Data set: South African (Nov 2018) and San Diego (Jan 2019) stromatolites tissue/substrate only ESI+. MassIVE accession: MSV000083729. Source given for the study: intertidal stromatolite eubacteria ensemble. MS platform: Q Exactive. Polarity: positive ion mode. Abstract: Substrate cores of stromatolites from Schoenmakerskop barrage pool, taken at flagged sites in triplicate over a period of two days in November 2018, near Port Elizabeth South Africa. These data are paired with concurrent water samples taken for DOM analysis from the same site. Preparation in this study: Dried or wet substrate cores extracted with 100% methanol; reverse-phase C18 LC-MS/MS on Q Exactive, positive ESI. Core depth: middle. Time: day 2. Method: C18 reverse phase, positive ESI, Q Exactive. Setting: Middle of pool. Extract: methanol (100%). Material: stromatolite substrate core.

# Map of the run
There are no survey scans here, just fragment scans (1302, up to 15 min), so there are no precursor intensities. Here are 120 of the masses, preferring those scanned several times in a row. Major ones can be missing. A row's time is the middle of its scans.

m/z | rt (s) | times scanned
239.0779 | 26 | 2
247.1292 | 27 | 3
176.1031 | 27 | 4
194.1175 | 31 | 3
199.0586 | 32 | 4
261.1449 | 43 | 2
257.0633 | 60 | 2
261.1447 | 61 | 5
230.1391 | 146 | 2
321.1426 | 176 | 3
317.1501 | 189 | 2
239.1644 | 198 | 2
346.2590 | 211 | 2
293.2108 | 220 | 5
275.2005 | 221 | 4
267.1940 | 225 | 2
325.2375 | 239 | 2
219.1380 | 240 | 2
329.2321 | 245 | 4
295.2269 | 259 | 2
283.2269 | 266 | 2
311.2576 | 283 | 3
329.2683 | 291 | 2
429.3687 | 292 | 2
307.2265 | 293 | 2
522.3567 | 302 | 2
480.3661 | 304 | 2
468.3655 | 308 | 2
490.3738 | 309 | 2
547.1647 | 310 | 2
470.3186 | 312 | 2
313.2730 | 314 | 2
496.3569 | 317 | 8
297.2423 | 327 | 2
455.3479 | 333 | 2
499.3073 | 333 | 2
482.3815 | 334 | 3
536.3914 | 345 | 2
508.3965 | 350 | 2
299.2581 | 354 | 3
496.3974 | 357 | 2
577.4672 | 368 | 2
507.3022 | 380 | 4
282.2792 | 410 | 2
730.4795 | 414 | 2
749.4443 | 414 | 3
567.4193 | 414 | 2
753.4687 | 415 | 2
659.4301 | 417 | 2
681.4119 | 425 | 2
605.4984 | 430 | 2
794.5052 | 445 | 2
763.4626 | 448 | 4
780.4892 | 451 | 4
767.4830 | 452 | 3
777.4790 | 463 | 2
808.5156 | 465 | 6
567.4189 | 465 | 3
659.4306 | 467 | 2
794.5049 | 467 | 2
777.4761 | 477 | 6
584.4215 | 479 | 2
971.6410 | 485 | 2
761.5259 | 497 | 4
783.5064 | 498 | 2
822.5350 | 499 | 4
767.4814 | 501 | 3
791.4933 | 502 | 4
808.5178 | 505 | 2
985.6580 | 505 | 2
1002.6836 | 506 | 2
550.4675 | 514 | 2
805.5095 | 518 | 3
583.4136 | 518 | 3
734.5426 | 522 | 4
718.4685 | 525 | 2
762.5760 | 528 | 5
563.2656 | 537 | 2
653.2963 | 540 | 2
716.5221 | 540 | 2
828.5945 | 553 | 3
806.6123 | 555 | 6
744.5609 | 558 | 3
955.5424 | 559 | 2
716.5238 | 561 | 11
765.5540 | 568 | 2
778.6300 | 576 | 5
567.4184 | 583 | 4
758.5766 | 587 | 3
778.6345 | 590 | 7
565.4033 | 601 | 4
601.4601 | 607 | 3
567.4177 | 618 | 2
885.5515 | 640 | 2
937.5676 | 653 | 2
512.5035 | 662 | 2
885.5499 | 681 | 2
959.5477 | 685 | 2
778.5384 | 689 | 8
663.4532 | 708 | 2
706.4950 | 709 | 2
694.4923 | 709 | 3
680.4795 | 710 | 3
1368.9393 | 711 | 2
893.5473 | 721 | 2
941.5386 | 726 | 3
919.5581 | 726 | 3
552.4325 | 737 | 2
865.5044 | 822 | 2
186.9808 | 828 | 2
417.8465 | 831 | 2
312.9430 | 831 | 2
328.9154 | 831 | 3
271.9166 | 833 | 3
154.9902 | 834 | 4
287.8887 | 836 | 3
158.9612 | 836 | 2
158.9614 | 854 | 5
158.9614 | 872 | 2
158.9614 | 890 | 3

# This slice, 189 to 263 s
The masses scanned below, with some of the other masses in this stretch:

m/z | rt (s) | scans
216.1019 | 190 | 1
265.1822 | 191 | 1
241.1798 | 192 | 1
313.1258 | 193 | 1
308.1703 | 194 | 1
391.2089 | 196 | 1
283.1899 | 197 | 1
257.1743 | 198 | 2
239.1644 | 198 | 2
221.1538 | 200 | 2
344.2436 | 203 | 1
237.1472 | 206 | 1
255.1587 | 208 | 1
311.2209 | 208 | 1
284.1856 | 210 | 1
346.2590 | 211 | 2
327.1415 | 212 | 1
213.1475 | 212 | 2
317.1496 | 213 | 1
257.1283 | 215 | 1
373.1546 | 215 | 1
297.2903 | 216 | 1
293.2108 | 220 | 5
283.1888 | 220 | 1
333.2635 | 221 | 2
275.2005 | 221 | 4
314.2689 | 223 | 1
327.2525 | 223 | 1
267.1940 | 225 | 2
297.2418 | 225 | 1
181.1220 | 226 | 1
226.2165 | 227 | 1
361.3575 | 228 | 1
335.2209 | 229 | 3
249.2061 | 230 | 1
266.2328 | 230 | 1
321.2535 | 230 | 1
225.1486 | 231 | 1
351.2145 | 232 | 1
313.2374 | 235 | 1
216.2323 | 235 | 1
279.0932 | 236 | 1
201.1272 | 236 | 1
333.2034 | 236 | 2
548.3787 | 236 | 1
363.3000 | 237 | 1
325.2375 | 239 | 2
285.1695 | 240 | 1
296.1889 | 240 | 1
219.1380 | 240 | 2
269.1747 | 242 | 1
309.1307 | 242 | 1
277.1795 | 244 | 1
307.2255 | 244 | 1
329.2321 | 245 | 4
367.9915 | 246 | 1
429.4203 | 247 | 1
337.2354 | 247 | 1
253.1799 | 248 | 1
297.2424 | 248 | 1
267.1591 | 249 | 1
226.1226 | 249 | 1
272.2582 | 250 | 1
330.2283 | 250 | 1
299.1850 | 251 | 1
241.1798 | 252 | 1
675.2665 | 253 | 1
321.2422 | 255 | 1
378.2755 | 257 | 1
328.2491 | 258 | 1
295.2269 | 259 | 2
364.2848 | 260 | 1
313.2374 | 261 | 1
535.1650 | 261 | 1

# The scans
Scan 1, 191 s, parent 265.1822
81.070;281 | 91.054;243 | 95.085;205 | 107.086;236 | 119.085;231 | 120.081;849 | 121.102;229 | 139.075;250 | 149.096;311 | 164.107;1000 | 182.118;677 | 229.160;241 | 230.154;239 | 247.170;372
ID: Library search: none. No confident formula. Neutral losses: 2 H2O to 229.160.

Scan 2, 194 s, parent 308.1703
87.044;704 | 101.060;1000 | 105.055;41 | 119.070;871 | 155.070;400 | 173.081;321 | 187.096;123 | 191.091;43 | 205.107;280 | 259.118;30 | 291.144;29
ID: Tentatively COC(=O)CC(C)OC(=O)CC(C)OC(=O)CC(C)O (C13H22O7, [M+NH4]+). (p = 0.51).
Annotated peaks: 87.044 C4H7O2+; 101.060 C5H9O2+; 105.055 C4H9O3+; 119.070 C5H11O3+; 155.070 C8H11O3+; 173.081 C8H13O4+; 187.096 C9H15O4+; 191.091 C8H15O5+; 205.107 C9H17O5+
Possible structures for C13H22O7 [M+NH4]+ (probability): COC(=O)CC(C)OC(=O)CC(C)OC(=O)CC(C)O (51%); not listed (49%)

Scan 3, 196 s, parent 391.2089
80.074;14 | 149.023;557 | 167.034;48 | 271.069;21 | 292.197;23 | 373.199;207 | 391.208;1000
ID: Tentative composition C20H32NaO6+. (p = 0.67).
Annotated peaks: 149.023 C8H5O3+; 167.034 C8H7O4+; 373.199 C20H30NaO5+ (loss of H2O); 391.208 precursor

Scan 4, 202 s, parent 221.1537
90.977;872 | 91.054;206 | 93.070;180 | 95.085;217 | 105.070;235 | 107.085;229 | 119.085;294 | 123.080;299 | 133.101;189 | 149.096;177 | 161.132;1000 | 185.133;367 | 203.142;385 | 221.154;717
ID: C14H21O2+; most likely C14H20O2 as [M+H]+. No structure assigned. (p = 0.82).
Annotated peaks: 91.054 C7H7+; 93.070 C7H9+; 95.085 C7H11+; 105.070 C8H9+; 107.085 C8H11+; 119.085 C9H11+; 123.080 C8H11O+ (loss of C6H10O); 133.101 C10H13+ (loss of C4H8O2); 149.096 C10H13O+ (loss of C4H8O); 161.132 C12H17+ (loss of C2H4O2); 185.133 C14H17+ (loss of 2 H2O); 203.142 C14H19O+ (loss of H2O); 221.154 precursor

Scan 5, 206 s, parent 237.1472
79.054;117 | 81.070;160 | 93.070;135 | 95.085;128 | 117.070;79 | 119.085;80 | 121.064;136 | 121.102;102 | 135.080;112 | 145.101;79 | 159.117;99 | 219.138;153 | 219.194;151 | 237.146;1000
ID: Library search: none. No confident formula. Small ions: 159.117 C12H15+, 145.101 C11H13+, 135.080 C9H11O+, 121.102 C9H13+, 121.064 C8H9O+, 119.085 C9H11+, 117.070 C9H9+, 95.085 C7H11+, 93.070 C7H9+, 81.070 C6H9+, 79.054 C6H7+.

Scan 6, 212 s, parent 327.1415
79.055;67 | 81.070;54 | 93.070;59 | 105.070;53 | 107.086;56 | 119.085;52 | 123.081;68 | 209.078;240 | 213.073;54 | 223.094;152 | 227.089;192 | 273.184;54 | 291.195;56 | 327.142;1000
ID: C14H24NaO7+; most likely C14H24O7 as [M+Na]+. No structure assigned. This scan alone may not settle the call. (p = 0.89).
Annotated peaks: 79.055 C6H7+; 81.070 C6H9+; 93.070 C7H9+; 105.070 C8H9+; 107.086 C8H11+; 119.085 C9H11+; 123.081 C8H11O+; 209.078 C9H14NaO4+; 213.073 C8H14NaO5+; 223.094 C10H16NaO4+; 227.089 C9H16NaO5+; 327.142 precursor
Possible structures for C14H24O7 [M+Na]+ (probability): CCOC(=O)CC(C)OC(=O)CC(C)OC(=O)CC(C)O (21%); 6-[4-(4-hydroxybutanoyloxy)butanoyloxy]hexanoic acid, O=C(O)CCCCCOC(=O)CCCOC(=O)CCCO (3%); not listed (76%)

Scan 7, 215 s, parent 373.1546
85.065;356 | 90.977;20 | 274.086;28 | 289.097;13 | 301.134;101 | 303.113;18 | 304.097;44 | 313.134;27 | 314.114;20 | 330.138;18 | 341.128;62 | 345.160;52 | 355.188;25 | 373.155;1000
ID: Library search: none. Ranked ion formulas (unconfirmed): C23H21N2O3+ 0.88. The first would be C23H20N2O3 as [M+H]+. If C23H21N2O3+: peaks explained: 345.160 C22H21N2O2+, 341.128 C22H17N2O2+, 313.134 C21H17N2O+, 304.097 C19H14NO3+, 303.113 C19H15N2O2+, 301.134 C20H17N2O+, 274.086 C18H12NO2+, 85.065 C5H9O+. Neutral losses: CO to 345.160, CH4O to 341.128.

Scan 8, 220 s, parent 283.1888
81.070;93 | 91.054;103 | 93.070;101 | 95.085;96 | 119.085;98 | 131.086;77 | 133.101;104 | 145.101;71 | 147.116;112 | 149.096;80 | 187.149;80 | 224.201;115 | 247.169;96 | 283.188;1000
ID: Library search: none. No confident formula. Small ions: 149.096 C10H13O+, 133.101 C10H13+, 119.085 C9H11+, 95.085 C7H11+, 93.070 C7H9+, 91.054 C7H7+, 81.070 C6H9+.

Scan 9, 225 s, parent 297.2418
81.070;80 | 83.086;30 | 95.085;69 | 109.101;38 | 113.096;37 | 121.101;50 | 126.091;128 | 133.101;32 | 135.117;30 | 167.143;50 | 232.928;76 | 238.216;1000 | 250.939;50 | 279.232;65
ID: The ion is C18H33O3+. Some main peaks are unassigned, so the spectrum may be mixed.

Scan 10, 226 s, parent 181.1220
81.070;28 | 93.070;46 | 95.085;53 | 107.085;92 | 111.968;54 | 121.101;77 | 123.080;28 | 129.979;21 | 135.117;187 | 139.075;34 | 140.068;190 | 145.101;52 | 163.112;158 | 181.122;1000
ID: [M+H]+ of C11H16O2, probably Dihydroactinidiolide, CC1(C)CCCC2(C)OC(=O)C=C12. (p = 0.80).
Annotated peaks: 81.070 C6H9+; 93.070 C7H9+ (loss of C4H8O2); 95.085 C7H11+ (loss of C4H6O2); 107.085 C8H11+ (loss of C3H6O2); 121.101 C9H13+ (loss of C2H4O2); 123.080 C8H11O+ (loss of C3H6O); 135.117 C10H15+ (loss of CH2O2); 139.075 C8H11O2+ (loss of C3H6); 145.101 C11H13+ (loss of 2 H2O); 163.112 C11H15O+ (loss of H2O); 181.122 precursor
Possible structures for C11H16O2 [M+H]+ (probability): Dihydroactinidiolide, CC1(C)CCCC2(C)OC(=O)C=C12 (80%); not listed (20%)

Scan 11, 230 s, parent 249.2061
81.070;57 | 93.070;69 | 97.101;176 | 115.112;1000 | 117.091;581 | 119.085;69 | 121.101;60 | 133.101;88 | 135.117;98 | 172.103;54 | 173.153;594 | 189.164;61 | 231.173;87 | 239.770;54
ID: C13H29O4+; most likely C13H28O4 as [M+H]+. No structure assigned. (p = 0.88).
Annotated peaks: 81.070 C6H9+; 93.070 C7H9+; 97.101 C7H13+; 115.112 C7H15O+; 117.091 C6H13O2+; 119.085 C9H11+; 121.101 C9H13+; 133.101 C10H13+; 135.117 C10H15+; 173.153 C10H21O2+ (loss of C3H8O2)

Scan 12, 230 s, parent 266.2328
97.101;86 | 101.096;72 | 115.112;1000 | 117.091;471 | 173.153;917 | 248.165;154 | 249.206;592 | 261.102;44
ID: Comes out with scan 11, and together they fit one molecule, C13H28O4, as [M+H]+ there and [M+NH4]+ here. [M+NH4]+ of C13H28O4, probably Tri(propylene glycol) butyl ether, CCCCOCC(C)OCC(C)OCC(C)O. (p = 0.71). Class: Organooxygen compounds.
Annotated peaks: 97.101 C7H13+; 101.096 C6H13O+; 115.112 C7H15O+ from *C(C)COCCCC; 117.091 C6H13O2+ from *CC(C)OCC(C)O; 173.153 C10H21O2+ from *C(C)COC(C)COCCCC; 249.206 C13H29O4+ (loss of NH3)
Possible structures for C13H28O4 [M+NH4]+ (probability): Tri(propylene glycol) butyl ether, CCCCOCC(C)OCC(C)OCC(C)O (71%); 3-[3-(3-butoxypropoxy)propoxy]propan-1-ol, CCCCOCCCOCCCOCCCO (8%); not listed (21%)

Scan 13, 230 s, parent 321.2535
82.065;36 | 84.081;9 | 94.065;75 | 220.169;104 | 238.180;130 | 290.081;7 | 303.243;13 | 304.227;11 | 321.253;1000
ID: Tentative composition C19H33N2O2+. (p = 0.82).
Annotated peaks: 82.065 C5H8N+; 84.081 C5H10N+; 94.065 C6H8N+; 220.169 C14H22NO+; 238.180 C14H24NO2+ (loss of C5H9N); 303.243 C19H31N2O+ (loss of H2O); 304.227 C19H30NO2+ (loss of NH3); 321.253 precursor

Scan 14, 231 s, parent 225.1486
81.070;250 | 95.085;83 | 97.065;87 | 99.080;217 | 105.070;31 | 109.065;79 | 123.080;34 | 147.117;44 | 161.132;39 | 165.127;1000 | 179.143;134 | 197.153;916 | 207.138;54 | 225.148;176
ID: The ion is C13H21O3+. (p = 1.00).
Annotated peaks: 81.070 C6H9+; 95.085 C7H11+; 97.065 C6H9O+; 99.080 C6H11O+; 109.065 C7H9O+; 147.117 C11H15+ (loss of C2H6O3); 165.127 C11H17O+ (loss of C2H4O2); 179.143 C12H19O+ (loss of CH2O2); 197.153 C12H21O2+ (loss of CO); 207.138 C13H19O2+ (loss of H2O); 225.148 precursor

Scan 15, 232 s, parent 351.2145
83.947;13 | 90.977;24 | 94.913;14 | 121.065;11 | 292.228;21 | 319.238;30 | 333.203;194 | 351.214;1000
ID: Tentative composition C18H32NaO5+. Another ion of the same compound would help confirm this. (p = 0.53).
Annotated peaks: 121.065 C8H9O+; 333.203 C18H30NaO4+ (loss of H2O); 351.214 precursor

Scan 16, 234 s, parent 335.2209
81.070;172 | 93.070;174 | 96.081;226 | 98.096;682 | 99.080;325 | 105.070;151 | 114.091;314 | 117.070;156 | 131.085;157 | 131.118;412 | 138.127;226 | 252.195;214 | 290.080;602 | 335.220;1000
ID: Tentative composition C20H31O4+. (p = 0.53).
Annotated peaks: 81.070 C6H9+; 93.070 C7H9+; 99.080 C6H11O+; 105.070 C8H9+; 117.070 C9H9+; 131.085 C10H11+; 335.220 precursor

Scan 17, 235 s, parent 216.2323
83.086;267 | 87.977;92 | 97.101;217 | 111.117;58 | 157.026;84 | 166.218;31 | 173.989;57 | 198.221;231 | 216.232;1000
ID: A weak lead: SPB 13:0;O, C13H29NO, [M+H]+. (p = 0.56).
Annotated peaks: 83.086 C6H11+; 97.101 C7H13+; 111.117 C8H15+; 198.221 C13H28N+ (loss of H2O); 216.232 precursor

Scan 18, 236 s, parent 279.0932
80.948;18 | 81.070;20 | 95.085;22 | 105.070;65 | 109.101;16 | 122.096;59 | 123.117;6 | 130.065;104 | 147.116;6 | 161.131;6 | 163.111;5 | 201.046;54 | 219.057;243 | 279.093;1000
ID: Tentative composition C18H16OP+. This scan alone may not settle the call.

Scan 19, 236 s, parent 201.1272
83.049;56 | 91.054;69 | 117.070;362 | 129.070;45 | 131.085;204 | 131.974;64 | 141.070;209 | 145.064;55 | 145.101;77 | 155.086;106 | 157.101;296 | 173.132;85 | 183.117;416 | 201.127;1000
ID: The ion is C14H17O+. (p = 1.00).
Annotated peaks: 83.049 C5H7O+; 91.054 C7H7+; 117.070 C9H9+ (loss of C5H8O); 129.070 C10H9+ (loss of C4H8O); 131.085 C10H11+ (loss of C4H6O); 141.070 C11H9+ (loss of C3H8O); 145.064 C10H9O+ (loss of C4H8); 145.101 C11H13+ (loss of C3H4O); 155.086 C12H11+ (loss of C2H6O); 157.101 C12H13+ (loss of C2H4O); 173.132 C13H17+ (loss of CO); 183.117 C14H15+ (loss of H2O); 201.127 precursor

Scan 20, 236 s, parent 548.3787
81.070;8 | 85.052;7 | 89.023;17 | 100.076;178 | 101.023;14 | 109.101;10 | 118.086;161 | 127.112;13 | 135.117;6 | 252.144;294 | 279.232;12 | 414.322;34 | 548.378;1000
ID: Tentative composition C28H54NO9+. (p = 0.59).
Annotated peaks: 89.023 C3H5O3+; 100.076 C5H10NO+; 101.023 C4H5O3+; 118.086 C5H12NO2+; 127.112 C8H15O+; 252.144 C10H22NO6+; 279.232 C18H31O2+; 414.322 C23H44NO5+; 548.378 precursor

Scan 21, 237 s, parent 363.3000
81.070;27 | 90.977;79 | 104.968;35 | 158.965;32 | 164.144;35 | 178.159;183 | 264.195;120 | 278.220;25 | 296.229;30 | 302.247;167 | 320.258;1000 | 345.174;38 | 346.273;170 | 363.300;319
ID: Tentative composition C22H39N2O2+. (p = 0.81).
Annotated peaks: 178.159 C12H20N+; 264.195 C16H26NO2+ (loss of C6H13N); 302.247 C20H32NO+ (loss of C2H7NO); 320.258 C20H34NO2+ (loss of C2H5N); 346.273 C22H36NO2+ (loss of NH3); 363.300 precursor

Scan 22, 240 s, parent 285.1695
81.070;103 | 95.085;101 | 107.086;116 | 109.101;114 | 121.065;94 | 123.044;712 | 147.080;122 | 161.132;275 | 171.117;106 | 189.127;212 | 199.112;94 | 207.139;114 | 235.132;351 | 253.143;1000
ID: C15H25O5+; most likely C15H24O5 as [M+H]+. No structure assigned. (p = 0.97).
Annotated peaks: 81.070 C6H9+; 95.085 C7H11+; 107.086 C8H11+; 109.101 C8H13+; 121.065 C8H9O+; 123.044 C7H7O2+; 147.080 C10H11O+; 161.132 C12H17+; 171.117 C13H15+; 189.127 C13H17O+; 199.112 C14H15O+; 207.139 C13H19O2+ (loss of C2H6O3); 235.132 C14H19O3+; 253.143 C14H21O4+ (loss of CH4O)

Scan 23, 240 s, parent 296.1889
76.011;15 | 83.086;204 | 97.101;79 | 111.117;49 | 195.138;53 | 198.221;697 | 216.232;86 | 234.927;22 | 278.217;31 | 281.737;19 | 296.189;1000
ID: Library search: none. Ranked ion formulas (unconfirmed): C13H30NO4S+ 0.72. The first would be C13H29NO4S as [M+H]+. If C13H30NO4S+: assigned product ions: 216.232 C13H30NO+, 198.221 C13H28N+, 195.138 C12H19O2+, 111.117 C8H15+, 97.101 C7H13+, 83.086 C6H11+. Neutral losses: SO3 to 216.232.

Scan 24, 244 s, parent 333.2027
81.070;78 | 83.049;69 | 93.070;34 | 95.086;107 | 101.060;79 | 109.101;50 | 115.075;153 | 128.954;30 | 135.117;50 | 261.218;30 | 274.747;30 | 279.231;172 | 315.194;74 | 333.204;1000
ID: The ion is C18H30NaO4+. Another ion of the same compound would help confirm this. (p = 0.94).
Annotated peaks: 81.070 C6H9+; 83.049 C5H7O+; 93.070 C7H9+; 95.086 C7H11+; 101.060 C5H9O2+; 109.101 C8H13+; 115.075 C6H11O2+; 135.117 C10H15+; 261.218 C16H30NaO+ (loss of C2O3); 333.204 precursor

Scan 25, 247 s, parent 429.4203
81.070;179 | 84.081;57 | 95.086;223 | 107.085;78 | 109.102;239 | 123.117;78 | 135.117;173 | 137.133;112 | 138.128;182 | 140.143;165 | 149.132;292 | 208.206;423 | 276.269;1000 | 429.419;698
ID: The ion is C29H53N2+. (p = 1.00).
Annotated peaks: 81.070 C6H9+; 84.081 C5H10N+; 95.086 C7H11+; 107.085 C8H11+; 109.102 C8H13+; 123.117 C9H15+; 135.117 C10H15+; 137.133 C10H17+; 138.128 C9H16N+; 140.143 C9H18N+; 149.132 C11H17+; 208.206 C14H26N+; 276.269 C19H34N+; 429.419 precursor

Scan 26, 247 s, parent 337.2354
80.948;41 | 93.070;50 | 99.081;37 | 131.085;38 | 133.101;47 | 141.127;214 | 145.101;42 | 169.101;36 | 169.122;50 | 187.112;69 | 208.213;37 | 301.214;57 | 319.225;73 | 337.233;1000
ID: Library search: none. No confident formula. Neutral losses: H2O to 319.225, 2 H2O to 301.214. Small ions: 169.122 C10H17O2+, 145.101 C11H13+, 141.127 C9H17O+, 133.101 C10H13+, 131.085 C10H11+, 99.081 C6H11O+, 93.070 C7H9+.

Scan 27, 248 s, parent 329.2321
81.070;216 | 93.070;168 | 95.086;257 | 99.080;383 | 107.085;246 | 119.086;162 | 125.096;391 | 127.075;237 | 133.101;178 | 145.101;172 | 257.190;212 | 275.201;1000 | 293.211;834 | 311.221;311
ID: The ion is C18H33O5+. (p = 1.00).
Annotated peaks: 81.070 C6H9+; 93.070 C7H9+; 95.086 C7H11+; 99.080 C6H11O+; 107.085 C8H11+; 119.086 C9H11+; 125.096 C8H13O+; 127.075 C7H11O2+; 133.101 C10H13+; 145.101 C11H13+; 257.190 C18H25O+; 275.201 C18H27O2+ (loss of 3 H2O); 293.211 C18H29O3+ (loss of 2 H2O); 311.221 C18H31O4+ (loss of H2O)

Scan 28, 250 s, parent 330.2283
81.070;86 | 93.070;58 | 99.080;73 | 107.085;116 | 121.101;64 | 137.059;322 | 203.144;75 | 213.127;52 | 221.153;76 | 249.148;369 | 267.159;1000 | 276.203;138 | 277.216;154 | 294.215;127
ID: C17H32NO5+; most likely C17H28O5 as [M+NH4]+. No structure assigned. (p = 0.74).
Annotated peaks: 81.070 C6H9+; 93.070 C7H9+; 99.080 C6H11O+; 107.085 C8H11+; 121.101 C9H13+; 137.059 C8H9O2+; 203.144 C14H19O+; 213.127 C15H17O+; 221.153 C14H21O2+; 249.148 C15H21O3+; 267.159 C15H23O4+

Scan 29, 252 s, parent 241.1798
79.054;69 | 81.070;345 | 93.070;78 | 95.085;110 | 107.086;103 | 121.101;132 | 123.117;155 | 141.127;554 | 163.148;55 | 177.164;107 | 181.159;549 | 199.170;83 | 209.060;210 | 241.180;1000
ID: The ion is C14H25O3+. (p = 0.99).
Annotated peaks: 79.054 C6H7+; 81.070 C6H9+; 93.070 C7H9+; 95.085 C7H11+; 107.086 C8H11+; 121.101 C9H13+; 123.117 C9H15+; 141.127 C9H17O+; 163.148 C12H19+ (loss of C2H6O3); 177.164 C13H21+ (loss of CH2O2 + H2O); 181.159 C12H21O+ (loss of C2H4O2); 199.170 C12H23O2+ (loss of C2H2O); 241.180 precursor

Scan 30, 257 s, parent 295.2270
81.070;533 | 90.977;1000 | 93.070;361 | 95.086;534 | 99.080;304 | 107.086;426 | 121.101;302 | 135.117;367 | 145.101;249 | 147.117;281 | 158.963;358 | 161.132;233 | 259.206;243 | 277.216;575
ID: C18H31O3+; most likely C18H30O3 as [M+H]+. No structure assigned. (p = 0.79).
Annotated peaks: 81.070 C6H9+; 93.070 C7H9+; 95.086 C7H11+; 99.080 C6H11O+; 107.086 C8H11+; 121.101 C9H13+; 135.117 C10H15+; 145.101 C11H13+; 147.117 C11H15+; 161.132 C12H17+; 259.206 C18H27O+ (loss of 2 H2O); 277.216 C18H29O2+ (loss of H2O)

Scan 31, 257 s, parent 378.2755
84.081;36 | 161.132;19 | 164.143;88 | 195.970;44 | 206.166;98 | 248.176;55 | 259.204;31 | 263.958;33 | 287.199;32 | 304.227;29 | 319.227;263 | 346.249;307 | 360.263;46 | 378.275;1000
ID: C21H36N3O3+; most likely C21H35N3O3 as [M+H]+. No structure assigned. (p = 0.96).
Annotated peaks: 84.081 C5H10N+; 161.132 C12H17+; 164.143 C11H18N+; 206.166 C14H22O+•; 248.176 C14H22N3O+; 287.199 C17H25N3O+•; 304.227 C19H30NO2+ (loss of C2H6N2O); 319.227 C20H31O3+ (loss of CH5N3); 346.249 C20H32N3O2+ (loss of CH4O); 360.263 C21H34N3O2+ (loss of H2O); 378.275 precursor

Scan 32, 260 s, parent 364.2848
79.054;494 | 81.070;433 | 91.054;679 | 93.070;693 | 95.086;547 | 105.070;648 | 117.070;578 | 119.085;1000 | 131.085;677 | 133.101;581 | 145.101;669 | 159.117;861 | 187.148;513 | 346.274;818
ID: The ion is C22H38NO3+. (p = 1.00).
Annotated peaks: 79.054 C6H7+; 81.070 C6H9+; 91.054 C7H7+; 93.070 C7H9+; 95.086 C7H11+; 105.070 C8H9+; 117.070 C9H9+; 119.085 C9H11+; 131.085 C10H11+; 133.101 C10H13+; 145.101 C11H13+; 159.117 C12H15+; 187.148 C14H19+; 346.274 C22H36NO2+ (loss of H2O)

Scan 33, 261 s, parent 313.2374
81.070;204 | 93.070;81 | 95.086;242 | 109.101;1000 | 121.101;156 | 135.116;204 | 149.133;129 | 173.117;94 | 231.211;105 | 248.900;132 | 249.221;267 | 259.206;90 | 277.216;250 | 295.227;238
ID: C18H33O4+; most likely C18H32O4 as [M+H]+. No structure assigned. (p = 0.72).
Annotated peaks: 81.070 C6H9+; 93.070 C7H9+; 95.086 C7H11+; 109.101 C8H13+; 121.101 C9H13+; 135.116 C10H15+; 149.133 C11H17+; 173.117 C9H17O3+; 231.211 C17H27+; 249.221 C17H29O+ (loss of CH2O2 + H2O); 259.206 C18H27O+ (loss of 3 H2O); 277.216 C18H29O2+ (loss of 2 H2O); 295.227 C18H31O3+ (loss of H2O)

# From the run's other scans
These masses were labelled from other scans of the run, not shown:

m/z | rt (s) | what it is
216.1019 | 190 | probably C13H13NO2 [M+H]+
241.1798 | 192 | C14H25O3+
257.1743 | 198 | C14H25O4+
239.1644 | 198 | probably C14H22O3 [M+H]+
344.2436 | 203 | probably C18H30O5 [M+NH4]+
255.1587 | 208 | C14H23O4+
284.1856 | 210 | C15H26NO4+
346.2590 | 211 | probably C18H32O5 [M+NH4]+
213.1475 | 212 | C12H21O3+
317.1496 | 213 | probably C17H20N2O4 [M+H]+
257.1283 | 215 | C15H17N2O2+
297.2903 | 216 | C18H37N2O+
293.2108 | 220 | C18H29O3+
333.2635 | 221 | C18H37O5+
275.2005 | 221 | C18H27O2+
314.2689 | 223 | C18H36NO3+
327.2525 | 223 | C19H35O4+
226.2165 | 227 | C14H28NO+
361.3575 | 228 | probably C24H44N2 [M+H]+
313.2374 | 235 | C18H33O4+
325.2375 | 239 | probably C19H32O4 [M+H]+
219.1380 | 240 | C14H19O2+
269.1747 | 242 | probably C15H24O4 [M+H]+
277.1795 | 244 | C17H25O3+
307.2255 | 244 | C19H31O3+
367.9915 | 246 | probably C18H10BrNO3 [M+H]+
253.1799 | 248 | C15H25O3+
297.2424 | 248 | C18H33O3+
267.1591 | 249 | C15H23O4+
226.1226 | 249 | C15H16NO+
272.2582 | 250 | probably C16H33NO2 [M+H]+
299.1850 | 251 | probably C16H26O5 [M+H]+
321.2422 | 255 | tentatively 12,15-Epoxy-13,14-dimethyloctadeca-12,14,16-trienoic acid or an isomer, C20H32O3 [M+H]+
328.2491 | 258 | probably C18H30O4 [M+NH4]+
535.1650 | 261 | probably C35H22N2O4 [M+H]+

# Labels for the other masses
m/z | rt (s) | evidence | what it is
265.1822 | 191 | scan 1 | unknown
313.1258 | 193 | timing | probably [M+Na]+ of the molecule that gives 308.1703 (tentatively COC(=O)CC(C)OC(=O)CC(C)OC(=O)CC(C)O)
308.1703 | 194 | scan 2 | tentatively COC(=O)CC(C)OC(=O)CC(C)OC(=O)CC(C)O, C13H22O7 [M+NH4]+
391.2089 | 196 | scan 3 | tentatively C20H32NaO6+
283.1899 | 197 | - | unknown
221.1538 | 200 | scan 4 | probably C14H20O2 [M+H]+
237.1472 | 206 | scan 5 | unknown
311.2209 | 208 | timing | probably [M+H-H2O]+ of the molecule that gives 346.2590 (C18H32O5)
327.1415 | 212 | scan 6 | probably C14H24O7 [M+Na]+
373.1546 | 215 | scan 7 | unknown
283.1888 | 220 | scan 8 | unknown
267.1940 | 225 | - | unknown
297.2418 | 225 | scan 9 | probably C18H33O3+ (the spectrum may be mixed)
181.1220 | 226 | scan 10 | likely Dihydroactinidiolide, C11H16O2 [M+H]+
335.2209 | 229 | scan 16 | tentatively C20H31O4+
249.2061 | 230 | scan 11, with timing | probably [M+H]+ of the molecule that gives 266.2328 (likely Tri(propylene glycol) butyl ether), usually a lab contaminant
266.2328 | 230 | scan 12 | likely Tri(propylene glycol) butyl ether, C13H28O4 [M+NH4]+, usually a lab contaminant
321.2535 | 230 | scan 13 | tentatively C19H33N2O2+
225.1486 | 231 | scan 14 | C13H21O3+
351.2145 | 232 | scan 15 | tentatively C18H32NaO5+
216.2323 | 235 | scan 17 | tentatively SPB 13:0;O, C13H29NO [M+H]+
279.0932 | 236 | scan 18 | tentatively C18H16OP+
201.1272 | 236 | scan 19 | C14H17O+
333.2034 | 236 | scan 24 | probably C18H30NaO4+
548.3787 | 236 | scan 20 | tentatively C28H54NO9+
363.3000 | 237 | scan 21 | tentatively C22H39N2O2+
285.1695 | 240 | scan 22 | probably C15H24O5 [M+H]+
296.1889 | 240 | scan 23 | unknown
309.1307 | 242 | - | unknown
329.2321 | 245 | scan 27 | C18H33O5+
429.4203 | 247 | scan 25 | C29H53N2+
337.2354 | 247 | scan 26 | unknown
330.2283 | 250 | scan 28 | probably C17H28O5 [M+NH4]+
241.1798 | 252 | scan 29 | C14H25O3+
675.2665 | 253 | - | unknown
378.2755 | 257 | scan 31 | probably C21H35N3O3 [M+H]+
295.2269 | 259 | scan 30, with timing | probably [M+H-H2O]+ of the molecule that gives 313.2374 (C18H32O4)
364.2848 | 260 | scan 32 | C22H38NO3+
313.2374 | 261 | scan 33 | probably C18H32O4 [M+H]+

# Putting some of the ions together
- At 194 s, 2 masses probably come from one molecule, tentatively COC(=O)CC(C)OC(=O)CC(C)OC(=O)CC(C)O (C13H22O7): 308.1703 [M+NH4]+ and 313.1258 [M+Na]+.
- At 211 s, 2 masses probably come from one molecule, C18H32O5: 346.2590 [M+NH4]+ and 311.2209 [M+H-H2O]+.
- At 230 s, 2 masses probably come from one molecule, likely Tri(propylene glycol) butyl ether (C13H28O4), usually a lab contaminant: 266.2328 [M+NH4]+ and 249.2061 [M+H]+.
- At 261 s, 2 masses probably come from one molecule, C18H32O4: 313.2374 [M+H]+ and 295.2269 [M+H-H2O]+.